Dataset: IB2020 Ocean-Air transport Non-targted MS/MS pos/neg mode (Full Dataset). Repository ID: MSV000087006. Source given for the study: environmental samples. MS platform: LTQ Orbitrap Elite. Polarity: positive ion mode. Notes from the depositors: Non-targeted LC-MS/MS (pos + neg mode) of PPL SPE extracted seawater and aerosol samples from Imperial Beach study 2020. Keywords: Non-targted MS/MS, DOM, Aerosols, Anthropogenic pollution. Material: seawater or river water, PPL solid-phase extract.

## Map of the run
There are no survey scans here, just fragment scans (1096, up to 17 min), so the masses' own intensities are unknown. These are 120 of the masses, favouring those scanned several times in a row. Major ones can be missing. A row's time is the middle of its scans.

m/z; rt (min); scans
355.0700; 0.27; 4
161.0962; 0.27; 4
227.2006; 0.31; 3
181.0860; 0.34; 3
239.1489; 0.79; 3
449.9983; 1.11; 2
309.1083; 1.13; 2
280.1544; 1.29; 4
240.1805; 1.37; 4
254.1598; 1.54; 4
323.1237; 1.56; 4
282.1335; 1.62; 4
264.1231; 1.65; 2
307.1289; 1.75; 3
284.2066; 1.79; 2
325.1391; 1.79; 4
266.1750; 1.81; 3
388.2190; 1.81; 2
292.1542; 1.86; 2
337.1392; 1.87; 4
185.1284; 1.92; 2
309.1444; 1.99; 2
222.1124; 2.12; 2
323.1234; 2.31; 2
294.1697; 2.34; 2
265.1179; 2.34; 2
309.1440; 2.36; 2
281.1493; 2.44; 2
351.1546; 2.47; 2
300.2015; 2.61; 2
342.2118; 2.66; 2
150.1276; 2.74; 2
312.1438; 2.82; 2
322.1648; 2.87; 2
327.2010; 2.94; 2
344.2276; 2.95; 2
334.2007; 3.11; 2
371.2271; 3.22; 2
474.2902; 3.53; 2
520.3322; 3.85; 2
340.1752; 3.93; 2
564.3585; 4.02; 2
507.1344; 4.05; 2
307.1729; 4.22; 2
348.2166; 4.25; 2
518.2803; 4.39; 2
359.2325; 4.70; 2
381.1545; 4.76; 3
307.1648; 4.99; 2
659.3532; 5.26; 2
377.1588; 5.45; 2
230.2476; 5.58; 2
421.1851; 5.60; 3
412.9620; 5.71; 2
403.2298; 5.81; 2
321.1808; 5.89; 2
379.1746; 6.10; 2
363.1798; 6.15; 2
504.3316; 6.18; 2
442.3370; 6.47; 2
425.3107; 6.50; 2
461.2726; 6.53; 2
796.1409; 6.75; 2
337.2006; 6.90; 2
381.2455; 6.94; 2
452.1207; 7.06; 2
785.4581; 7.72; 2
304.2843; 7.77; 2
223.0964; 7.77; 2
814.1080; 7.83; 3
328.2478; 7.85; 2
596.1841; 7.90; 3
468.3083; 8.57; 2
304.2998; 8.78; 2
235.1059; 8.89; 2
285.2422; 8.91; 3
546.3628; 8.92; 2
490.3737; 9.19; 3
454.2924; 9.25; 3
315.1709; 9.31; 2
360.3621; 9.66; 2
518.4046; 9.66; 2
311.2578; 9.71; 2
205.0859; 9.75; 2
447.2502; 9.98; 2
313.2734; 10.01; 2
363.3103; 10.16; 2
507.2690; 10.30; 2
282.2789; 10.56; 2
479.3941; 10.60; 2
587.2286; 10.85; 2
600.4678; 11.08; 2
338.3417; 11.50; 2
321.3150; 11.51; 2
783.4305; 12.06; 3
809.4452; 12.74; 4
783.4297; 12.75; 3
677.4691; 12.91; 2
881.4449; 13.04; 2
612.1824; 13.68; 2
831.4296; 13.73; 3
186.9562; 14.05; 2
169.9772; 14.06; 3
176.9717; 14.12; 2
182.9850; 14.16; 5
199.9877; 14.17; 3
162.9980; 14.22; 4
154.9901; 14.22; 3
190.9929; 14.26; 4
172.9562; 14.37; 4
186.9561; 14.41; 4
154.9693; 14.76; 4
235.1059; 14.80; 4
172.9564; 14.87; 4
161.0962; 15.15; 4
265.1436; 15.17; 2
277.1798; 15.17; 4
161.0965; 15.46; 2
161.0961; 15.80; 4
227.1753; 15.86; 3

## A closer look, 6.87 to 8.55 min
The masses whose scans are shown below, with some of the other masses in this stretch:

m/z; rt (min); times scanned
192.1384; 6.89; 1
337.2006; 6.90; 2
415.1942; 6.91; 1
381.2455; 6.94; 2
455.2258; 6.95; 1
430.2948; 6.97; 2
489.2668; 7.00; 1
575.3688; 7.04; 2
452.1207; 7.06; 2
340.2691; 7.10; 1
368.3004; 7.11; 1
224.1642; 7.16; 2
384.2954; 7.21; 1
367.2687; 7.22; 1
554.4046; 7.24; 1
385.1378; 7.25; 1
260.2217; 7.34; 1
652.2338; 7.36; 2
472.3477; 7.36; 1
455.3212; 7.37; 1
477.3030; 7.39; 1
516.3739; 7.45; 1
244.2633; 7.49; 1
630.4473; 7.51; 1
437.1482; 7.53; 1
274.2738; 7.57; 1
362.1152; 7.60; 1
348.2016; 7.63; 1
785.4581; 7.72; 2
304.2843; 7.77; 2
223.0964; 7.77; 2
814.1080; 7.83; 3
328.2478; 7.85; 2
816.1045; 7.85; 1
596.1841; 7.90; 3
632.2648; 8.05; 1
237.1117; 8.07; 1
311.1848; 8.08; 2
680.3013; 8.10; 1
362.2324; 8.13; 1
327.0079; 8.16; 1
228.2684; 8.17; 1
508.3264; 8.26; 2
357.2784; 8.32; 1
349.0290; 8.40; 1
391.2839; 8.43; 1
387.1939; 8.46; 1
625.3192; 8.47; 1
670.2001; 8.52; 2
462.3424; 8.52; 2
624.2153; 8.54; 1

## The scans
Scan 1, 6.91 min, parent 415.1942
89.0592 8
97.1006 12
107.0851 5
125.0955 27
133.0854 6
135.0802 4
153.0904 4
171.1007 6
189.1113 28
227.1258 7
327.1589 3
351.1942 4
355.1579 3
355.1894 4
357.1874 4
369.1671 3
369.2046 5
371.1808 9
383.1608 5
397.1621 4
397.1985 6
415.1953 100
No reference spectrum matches. No formula scored well. By mass alone: 171.1007 C9H15O3+, 153.0904 C9H13O2+, 135.0802 C9H11O+, 133.0854 C6H13O3+, 125.0955 C8H13O+, 107.0851 C8H11+, 97.1006 C7H13+, 89.0592 C4H9O2+.

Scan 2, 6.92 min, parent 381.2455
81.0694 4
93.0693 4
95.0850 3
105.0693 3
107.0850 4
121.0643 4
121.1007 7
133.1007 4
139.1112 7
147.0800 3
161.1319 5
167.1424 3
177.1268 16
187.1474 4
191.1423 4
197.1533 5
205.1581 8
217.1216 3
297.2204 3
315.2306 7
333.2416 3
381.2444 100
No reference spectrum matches. Formula candidates: C22H37O3S+ 0.75. Assuming C22H37O3S+: assigned product ions: 333.2416 C21H33O3+, 315.2306 C21H31O2+, 297.2204 C21H29O+, 217.1216 C14H17O2+, 205.1581 C14H21O+, 197.1533 C12H21O2+, 191.1423 C13H19O+, 187.1474 C14H19+, 177.1268 C12H17O+, 167.1424 C11H19O+, 161.1319 C12H17+, 147.0800 C10H11O+, 139.1112 C9H15O+, 133.1007 C10H13+, 121.1007 C9H13+, 121.0643 C8H9O+, 107.0850 C8H11+, 105.0693 C8H9+, 95.0850 C7H11+, 93.0693 C7H9+, 81.0694 C6H9+. Mass differences fit CH4S to 333.2416.

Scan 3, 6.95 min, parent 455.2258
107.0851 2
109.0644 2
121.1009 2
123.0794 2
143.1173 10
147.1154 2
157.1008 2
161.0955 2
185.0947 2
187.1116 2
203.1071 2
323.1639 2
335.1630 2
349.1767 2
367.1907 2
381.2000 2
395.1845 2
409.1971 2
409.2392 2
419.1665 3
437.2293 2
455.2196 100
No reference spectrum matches. No formula scored well. By mass alone: 157.1008 C12H13+, 143.1173 C7H15N2O+, 123.0794 C8H11O+, 121.1009 C9H13+, 109.0644 C7H9O+, 107.0851 C8H11+.

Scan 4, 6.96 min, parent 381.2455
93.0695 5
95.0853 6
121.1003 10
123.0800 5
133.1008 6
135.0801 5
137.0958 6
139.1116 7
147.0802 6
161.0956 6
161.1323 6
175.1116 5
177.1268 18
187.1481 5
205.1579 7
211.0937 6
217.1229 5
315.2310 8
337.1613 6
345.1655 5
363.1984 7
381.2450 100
Best ion formula, uncertain: C22H37O3S+.
Possible structures for C22H36O3S [M+H]+ (probability): CC(=O)CCC1(C)C(=O)CCC1C(CCC=C(C)C)C(=O)SC(C)(C)C: 20%; CC1(O)CCC2C3CCC4CC5(CCC4(CO)C3CCC21C)OCCS5: 5%; something else: 75%
Assigned peaks: 381.2450: C22H37O3S+ (precursor); 315.2310: C21H31O2+; 205.1579: C14H21O+; 187.1481: C14H19+; 177.1268: C12H17O+; 175.1116: C12H15O+; 161.1323: C12H17+; 161.0956: C11H13O+; 147.0802: C10H11O+; 139.1116: C9H15O+; 137.0958: C9H13O+; 135.0801: C9H11O+; 133.1008: C10H13+; 123.0800: C8H11O+; 121.1003: C9H13+; 95.0853: C7H11+; 93.0695: C7H9+

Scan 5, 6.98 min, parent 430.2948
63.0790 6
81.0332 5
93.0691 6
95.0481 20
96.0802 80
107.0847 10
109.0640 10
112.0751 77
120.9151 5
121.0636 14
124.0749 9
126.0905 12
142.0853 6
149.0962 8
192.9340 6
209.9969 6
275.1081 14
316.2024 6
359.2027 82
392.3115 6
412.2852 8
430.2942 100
Composition C26H40NO4+; not identified further. A better scan would help confirm this.
Assigned peaks: 430.2942: C26H40NO4+ (precursor); 149.0962: C10H13O+; 142.0853: C7H12NO2+; 126.0905: C7H12NO+; 124.0749: C7H10NO+; 121.0636: C8H9O+; 112.0751: C6H10NO+; 109.0640: C7H9O+; 107.0847: C8H11+; 96.0802: C6H10N+; 95.0481: C6H7O+; 93.0691: C7H9+; 81.0332: C5H5O+

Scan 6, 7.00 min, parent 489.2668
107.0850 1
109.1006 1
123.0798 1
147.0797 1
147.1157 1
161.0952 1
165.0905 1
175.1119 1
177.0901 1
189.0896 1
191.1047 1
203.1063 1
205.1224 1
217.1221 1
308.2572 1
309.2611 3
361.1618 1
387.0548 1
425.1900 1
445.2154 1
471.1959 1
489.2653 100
Likely formula C22H42O10 ([M+Na]+, ion C22H42NaO10+). This ion alone may not settle the call.
Assigned peaks: 489.2653: C22H42NaO10+ (precursor); 217.1221: C14H17O2+; 205.1224: C13H17O2+; 203.1063: C13H15O2+; 189.0896: C12H13O2+; 177.0901: C11H13O2+; 175.1119: C12H15O+; 165.0905: C10H13O2+; 161.0952: C11H13O+; 147.1157: C11H15+; 147.0797: C10H11O+; 123.0798: C8H11O+; 109.1006: C8H13+; 107.0850: C8H11+

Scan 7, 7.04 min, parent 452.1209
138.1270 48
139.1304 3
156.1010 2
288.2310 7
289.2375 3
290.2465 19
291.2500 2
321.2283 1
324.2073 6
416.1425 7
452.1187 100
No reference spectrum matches. No formula scored well. Mass differences fit HCl to 416.1425. By mass alone: 138.1270 C9H16N+.

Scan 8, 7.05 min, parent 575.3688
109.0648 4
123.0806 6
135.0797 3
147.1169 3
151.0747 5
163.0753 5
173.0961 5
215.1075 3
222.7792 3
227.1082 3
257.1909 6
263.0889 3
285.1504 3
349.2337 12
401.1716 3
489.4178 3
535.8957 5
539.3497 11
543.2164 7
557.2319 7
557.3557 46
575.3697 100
Best ion formula, uncertain: C32H51N2O7+. A better scan would help confirm this.
Assigned peaks: 575.3697: C32H51N2O7+ (precursor); 557.3557: C32H49N2O6+; 173.0961: C12H13O+; 163.0753: C10H11O2+; 151.0747: C9H11O2+; 147.1169: C11H15+; 135.0797: C9H11O+; 123.0806: C8H11O+; 109.0648: C7H9O+

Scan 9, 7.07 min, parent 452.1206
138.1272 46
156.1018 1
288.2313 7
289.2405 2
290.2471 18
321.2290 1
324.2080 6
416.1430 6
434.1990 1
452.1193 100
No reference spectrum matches. No formula scored well. Mass differences fit HCl to 416.1430. By mass alone: 138.1272 C9H16N+.

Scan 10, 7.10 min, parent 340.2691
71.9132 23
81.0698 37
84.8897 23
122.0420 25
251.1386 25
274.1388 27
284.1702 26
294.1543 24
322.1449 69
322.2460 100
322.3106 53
Composition C16H38NO6+; not identified further. A better scan would help confirm this.

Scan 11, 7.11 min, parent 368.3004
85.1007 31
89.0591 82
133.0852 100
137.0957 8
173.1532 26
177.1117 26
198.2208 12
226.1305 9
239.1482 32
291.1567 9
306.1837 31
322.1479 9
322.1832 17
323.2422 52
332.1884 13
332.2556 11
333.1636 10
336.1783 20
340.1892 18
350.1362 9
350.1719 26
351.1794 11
Tentatively 3,6,9,12,15-Pentaoxatricosan-1-ol, CCCCCCCCOCCOCCOCCOCCOCCO or a related isomer (C18H38O6, [M+NH4]+). Likely class: Organooxygen compounds.
Possible structures for C18H38O6 [M+NH4]+ (probability): 3,6,9,12,15-Pentaoxatricosan-1-ol, CCCCCCCCOCCOCCOCCOCCOCCO: 39%; CCCCCCOCCOCCOCCOCCOCCOCC: 10%; CCCCC(C)CCOCCOCCOCCOCCOCCO: 3%; something else: 48%
Assigned peaks: 323.2422: C16H35O6+; 239.1482: C10H23O6+; 198.2208: C13H28N+; 177.1117: C8H17O4+; 173.1532: C10H21O2+; 137.0957: C9H13O+; 133.0852: C6H13O3+; 89.0591: C4H9O2+; 85.1007: C6H13+

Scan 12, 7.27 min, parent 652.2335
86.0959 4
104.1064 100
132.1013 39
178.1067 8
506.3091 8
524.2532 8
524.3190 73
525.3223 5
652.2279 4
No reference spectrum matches. No formula scored well. By mass alone: 132.1013 C6H14NO2+, 104.1064 C5H14NO+.

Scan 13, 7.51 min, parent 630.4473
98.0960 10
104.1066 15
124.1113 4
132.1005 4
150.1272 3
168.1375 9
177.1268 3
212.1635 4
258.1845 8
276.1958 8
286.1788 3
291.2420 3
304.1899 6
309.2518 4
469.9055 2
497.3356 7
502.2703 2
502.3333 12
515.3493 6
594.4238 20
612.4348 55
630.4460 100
Best ion formula, uncertain: C36H60N3O6+.
Assigned peaks: 630.4460: C36H60N3O6+ (precursor); 612.4348: C36H58N3O5+; 594.4238: C36H56N3O4+; 515.3493: C35H47O3+; 497.3356: C30H45N2O4+; 309.2518: C18H33N2O2+; 304.1899: C18H26NO3+; 291.2420: C18H31N2O+; 286.1788: C18H24NO2+; 258.1845: C17H24NO+; 212.1635: C12H22NO2+; 177.1268: C12H17O+; 168.1375: C10H18NO+; 150.1272: C10H16N+; 132.1005: C6H14NO2+; 124.1113: C8H14N+; 104.1066: C5H14NO+; 98.0960: C6H12N+

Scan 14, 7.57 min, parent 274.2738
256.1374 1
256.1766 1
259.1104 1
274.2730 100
Composition C16H36NO2+; not identified further.

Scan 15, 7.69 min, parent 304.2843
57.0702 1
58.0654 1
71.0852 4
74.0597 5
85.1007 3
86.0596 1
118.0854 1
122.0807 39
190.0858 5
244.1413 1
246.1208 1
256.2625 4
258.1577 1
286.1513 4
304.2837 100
Likely formula C17H37NO3 ([M+H]+, ion C17H38NO3+).
Possible structures for C17H37NO3 [M+H]+ (probability): N,N-bis(2-hydroxyethyl)tridecan-1-amine oxide, CCCCCCCCCCCCC[N+]([O-])(CCO)CCO: 51%; CCCCCCCCCCCC(C)[N+]([O-])(CCO)CCO (in silico): 3%; something else: 46%
Assigned peaks: 304.2837: C17H38NO3+ (precursor); 256.2625: C16H34NO+; 122.0807: C4H12NO3+; 85.1007: C6H13+; 74.0597: C3H8NO+; 71.0852: C5H11+

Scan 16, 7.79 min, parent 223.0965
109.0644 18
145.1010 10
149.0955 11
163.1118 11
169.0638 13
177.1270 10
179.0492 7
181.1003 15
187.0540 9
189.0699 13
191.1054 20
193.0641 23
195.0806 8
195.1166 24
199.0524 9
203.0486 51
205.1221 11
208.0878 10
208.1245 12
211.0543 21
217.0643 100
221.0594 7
Composition C12H15O4+; not identified further. A better scan would help confirm this.

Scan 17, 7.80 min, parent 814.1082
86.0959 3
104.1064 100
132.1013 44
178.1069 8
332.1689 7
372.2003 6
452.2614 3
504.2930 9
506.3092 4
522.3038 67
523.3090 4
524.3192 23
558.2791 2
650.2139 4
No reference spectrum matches. No formula scored well. By mass alone: 132.1013 C6H14NO2+, 104.1064 C5H14NO+.

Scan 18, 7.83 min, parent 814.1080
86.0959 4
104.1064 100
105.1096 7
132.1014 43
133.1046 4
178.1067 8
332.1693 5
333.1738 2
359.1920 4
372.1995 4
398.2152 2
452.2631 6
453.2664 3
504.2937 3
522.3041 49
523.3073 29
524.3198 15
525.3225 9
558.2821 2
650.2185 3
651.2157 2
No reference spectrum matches. No formula scored well. By mass alone: 132.1014 C6H14NO2+, 104.1064 C5H14NO+.

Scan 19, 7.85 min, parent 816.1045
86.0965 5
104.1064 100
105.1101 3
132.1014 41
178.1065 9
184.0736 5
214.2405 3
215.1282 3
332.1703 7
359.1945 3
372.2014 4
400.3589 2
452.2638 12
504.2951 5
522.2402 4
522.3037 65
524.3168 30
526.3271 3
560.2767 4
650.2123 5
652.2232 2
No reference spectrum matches. No formula scored well. By mass alone: 132.1014 C6H14NO2+, 104.1064 C5H14NO+.

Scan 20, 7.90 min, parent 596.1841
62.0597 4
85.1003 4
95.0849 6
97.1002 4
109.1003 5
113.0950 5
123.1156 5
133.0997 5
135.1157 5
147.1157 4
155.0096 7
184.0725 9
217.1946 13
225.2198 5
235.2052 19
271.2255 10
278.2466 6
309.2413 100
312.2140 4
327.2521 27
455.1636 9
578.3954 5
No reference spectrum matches. No formula scored well. By mass alone: 109.1003 C8H13+, 95.0849 C7H11+.

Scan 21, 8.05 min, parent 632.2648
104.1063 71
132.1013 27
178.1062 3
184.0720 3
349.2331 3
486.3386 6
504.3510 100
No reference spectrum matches. No formula scored well. By mass alone: 132.1013 C6H14NO2+, 104.1063 C5H14NO+.

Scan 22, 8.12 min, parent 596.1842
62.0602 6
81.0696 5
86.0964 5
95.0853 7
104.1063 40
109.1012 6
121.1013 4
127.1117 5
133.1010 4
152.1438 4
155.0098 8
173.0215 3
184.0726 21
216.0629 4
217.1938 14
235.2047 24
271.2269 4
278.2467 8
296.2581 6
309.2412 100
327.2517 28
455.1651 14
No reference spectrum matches. No formula scored well. By mass alone: 127.1117 C8H15O+, 109.1012 C8H13+, 104.1063 C5H14NO+, 95.0853 C7H11+, 81.0696 C6H9+, 62.0602 C2H8NO+.

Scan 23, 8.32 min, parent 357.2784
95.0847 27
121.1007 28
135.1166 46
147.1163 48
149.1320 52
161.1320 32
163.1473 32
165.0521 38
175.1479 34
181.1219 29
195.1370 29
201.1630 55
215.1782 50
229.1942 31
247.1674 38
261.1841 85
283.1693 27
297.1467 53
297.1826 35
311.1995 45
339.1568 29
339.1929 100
Composition C24H37O2+; not identified further. Likely class: Steroids and steroid derivatives.
Assigned peaks: 261.1841: C17H25O2+; 247.1674: C16H23O2+; 229.1942: C17H25+; 215.1782: C16H23+; 201.1630: C15H21+; 195.1370: C12H19O2+; 181.1219: C11H17O2+; 175.1479: C13H19+; 163.1473: C12H19+; 161.1320: C12H17+; 149.1320: C11H17+; 147.1163: C11H15+; 135.1166: C10H15+; 121.1007: C9H13+; 95.0847: C7H11+

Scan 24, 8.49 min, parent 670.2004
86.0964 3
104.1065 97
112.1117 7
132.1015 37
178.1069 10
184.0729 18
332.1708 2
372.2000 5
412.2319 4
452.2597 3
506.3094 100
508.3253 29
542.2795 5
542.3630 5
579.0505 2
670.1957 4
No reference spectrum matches. No formula scored well. By mass alone: 132.1015 C6H14NO2+, 112.1117 C7H14N+, 104.1065 C5H14NO+.

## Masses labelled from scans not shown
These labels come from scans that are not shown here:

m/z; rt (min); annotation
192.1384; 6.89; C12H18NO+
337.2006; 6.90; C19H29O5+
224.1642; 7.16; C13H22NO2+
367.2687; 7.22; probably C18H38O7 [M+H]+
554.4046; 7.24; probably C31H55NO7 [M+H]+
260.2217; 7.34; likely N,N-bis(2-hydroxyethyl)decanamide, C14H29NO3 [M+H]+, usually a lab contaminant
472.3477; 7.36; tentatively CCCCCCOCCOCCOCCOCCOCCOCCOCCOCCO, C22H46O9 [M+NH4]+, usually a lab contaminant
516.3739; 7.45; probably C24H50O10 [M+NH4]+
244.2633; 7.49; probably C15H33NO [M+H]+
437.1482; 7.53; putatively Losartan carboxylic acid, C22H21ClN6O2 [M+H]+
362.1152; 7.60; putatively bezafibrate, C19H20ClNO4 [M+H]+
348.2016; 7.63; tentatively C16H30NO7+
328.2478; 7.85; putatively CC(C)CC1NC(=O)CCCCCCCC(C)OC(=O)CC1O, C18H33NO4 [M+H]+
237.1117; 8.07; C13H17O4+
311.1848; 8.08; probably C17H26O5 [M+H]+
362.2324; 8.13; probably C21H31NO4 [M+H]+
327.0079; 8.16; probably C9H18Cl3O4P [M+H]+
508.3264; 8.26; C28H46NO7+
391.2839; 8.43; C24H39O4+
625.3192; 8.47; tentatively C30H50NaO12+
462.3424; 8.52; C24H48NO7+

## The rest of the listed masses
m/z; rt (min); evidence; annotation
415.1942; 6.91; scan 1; no label
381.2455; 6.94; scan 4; tentatively C22H37O3S+
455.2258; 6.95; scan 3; no label
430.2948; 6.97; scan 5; probably C26H40NO4+
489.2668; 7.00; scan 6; probably C22H42O10 [M+Na]+
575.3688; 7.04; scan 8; tentatively C32H51N2O7+
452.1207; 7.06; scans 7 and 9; no label
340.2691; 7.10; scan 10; probably C16H38NO6+
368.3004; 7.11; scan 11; tentatively 3,6,9,12,15-Pentaoxatricosan-1-ol or an isomer, C18H38O6 [M+NH4]+, usually a lab contaminant
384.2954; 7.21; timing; probably [M+NH4]+ of the molecule that gives 367.2687 (C18H38O7)
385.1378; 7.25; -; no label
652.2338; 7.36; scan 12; no label
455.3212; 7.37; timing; probably [M+H]+ of the molecule that gives 472.3477 (tentatively CCCCCCOCCOCCOCCOCCOCCOCCOCCOCCO), usually a lab contaminant
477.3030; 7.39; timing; probably [M+Na]+ of the molecule that gives 472.3477 (tentatively CCCCCCOCCOCCOCCOCCOCCOCCOCCOCCO), usually a lab contaminant
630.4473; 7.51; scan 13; tentatively C36H60N3O6+
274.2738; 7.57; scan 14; probably C16H36NO2+
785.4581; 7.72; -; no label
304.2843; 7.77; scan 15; probably C17H37NO3 [M+H]+
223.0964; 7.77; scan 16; probably C12H15O4+
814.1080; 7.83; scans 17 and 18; no label
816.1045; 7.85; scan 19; no label
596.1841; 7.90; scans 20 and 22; no label
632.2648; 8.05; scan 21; no label
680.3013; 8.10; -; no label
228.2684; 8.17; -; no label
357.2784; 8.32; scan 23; C24H37O2+
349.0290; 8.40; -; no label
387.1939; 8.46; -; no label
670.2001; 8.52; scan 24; no label
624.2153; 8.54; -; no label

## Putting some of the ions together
- At 7.22 min, 2 masses probably come from one molecule, C18H38O7: 367.2687 [M+H]+ and 384.2954 [M+NH4]+.
- At 7.36 min, 3 masses probably come from one molecule, tentatively CCCCCCOCCOCCOCCOCCOCCOCCOCCOCCO (C22H46O9), usually a lab contaminant: 472.3477 [M+NH4]+, 455.3212 [M+H]+ and 477.3030 [M+Na]+.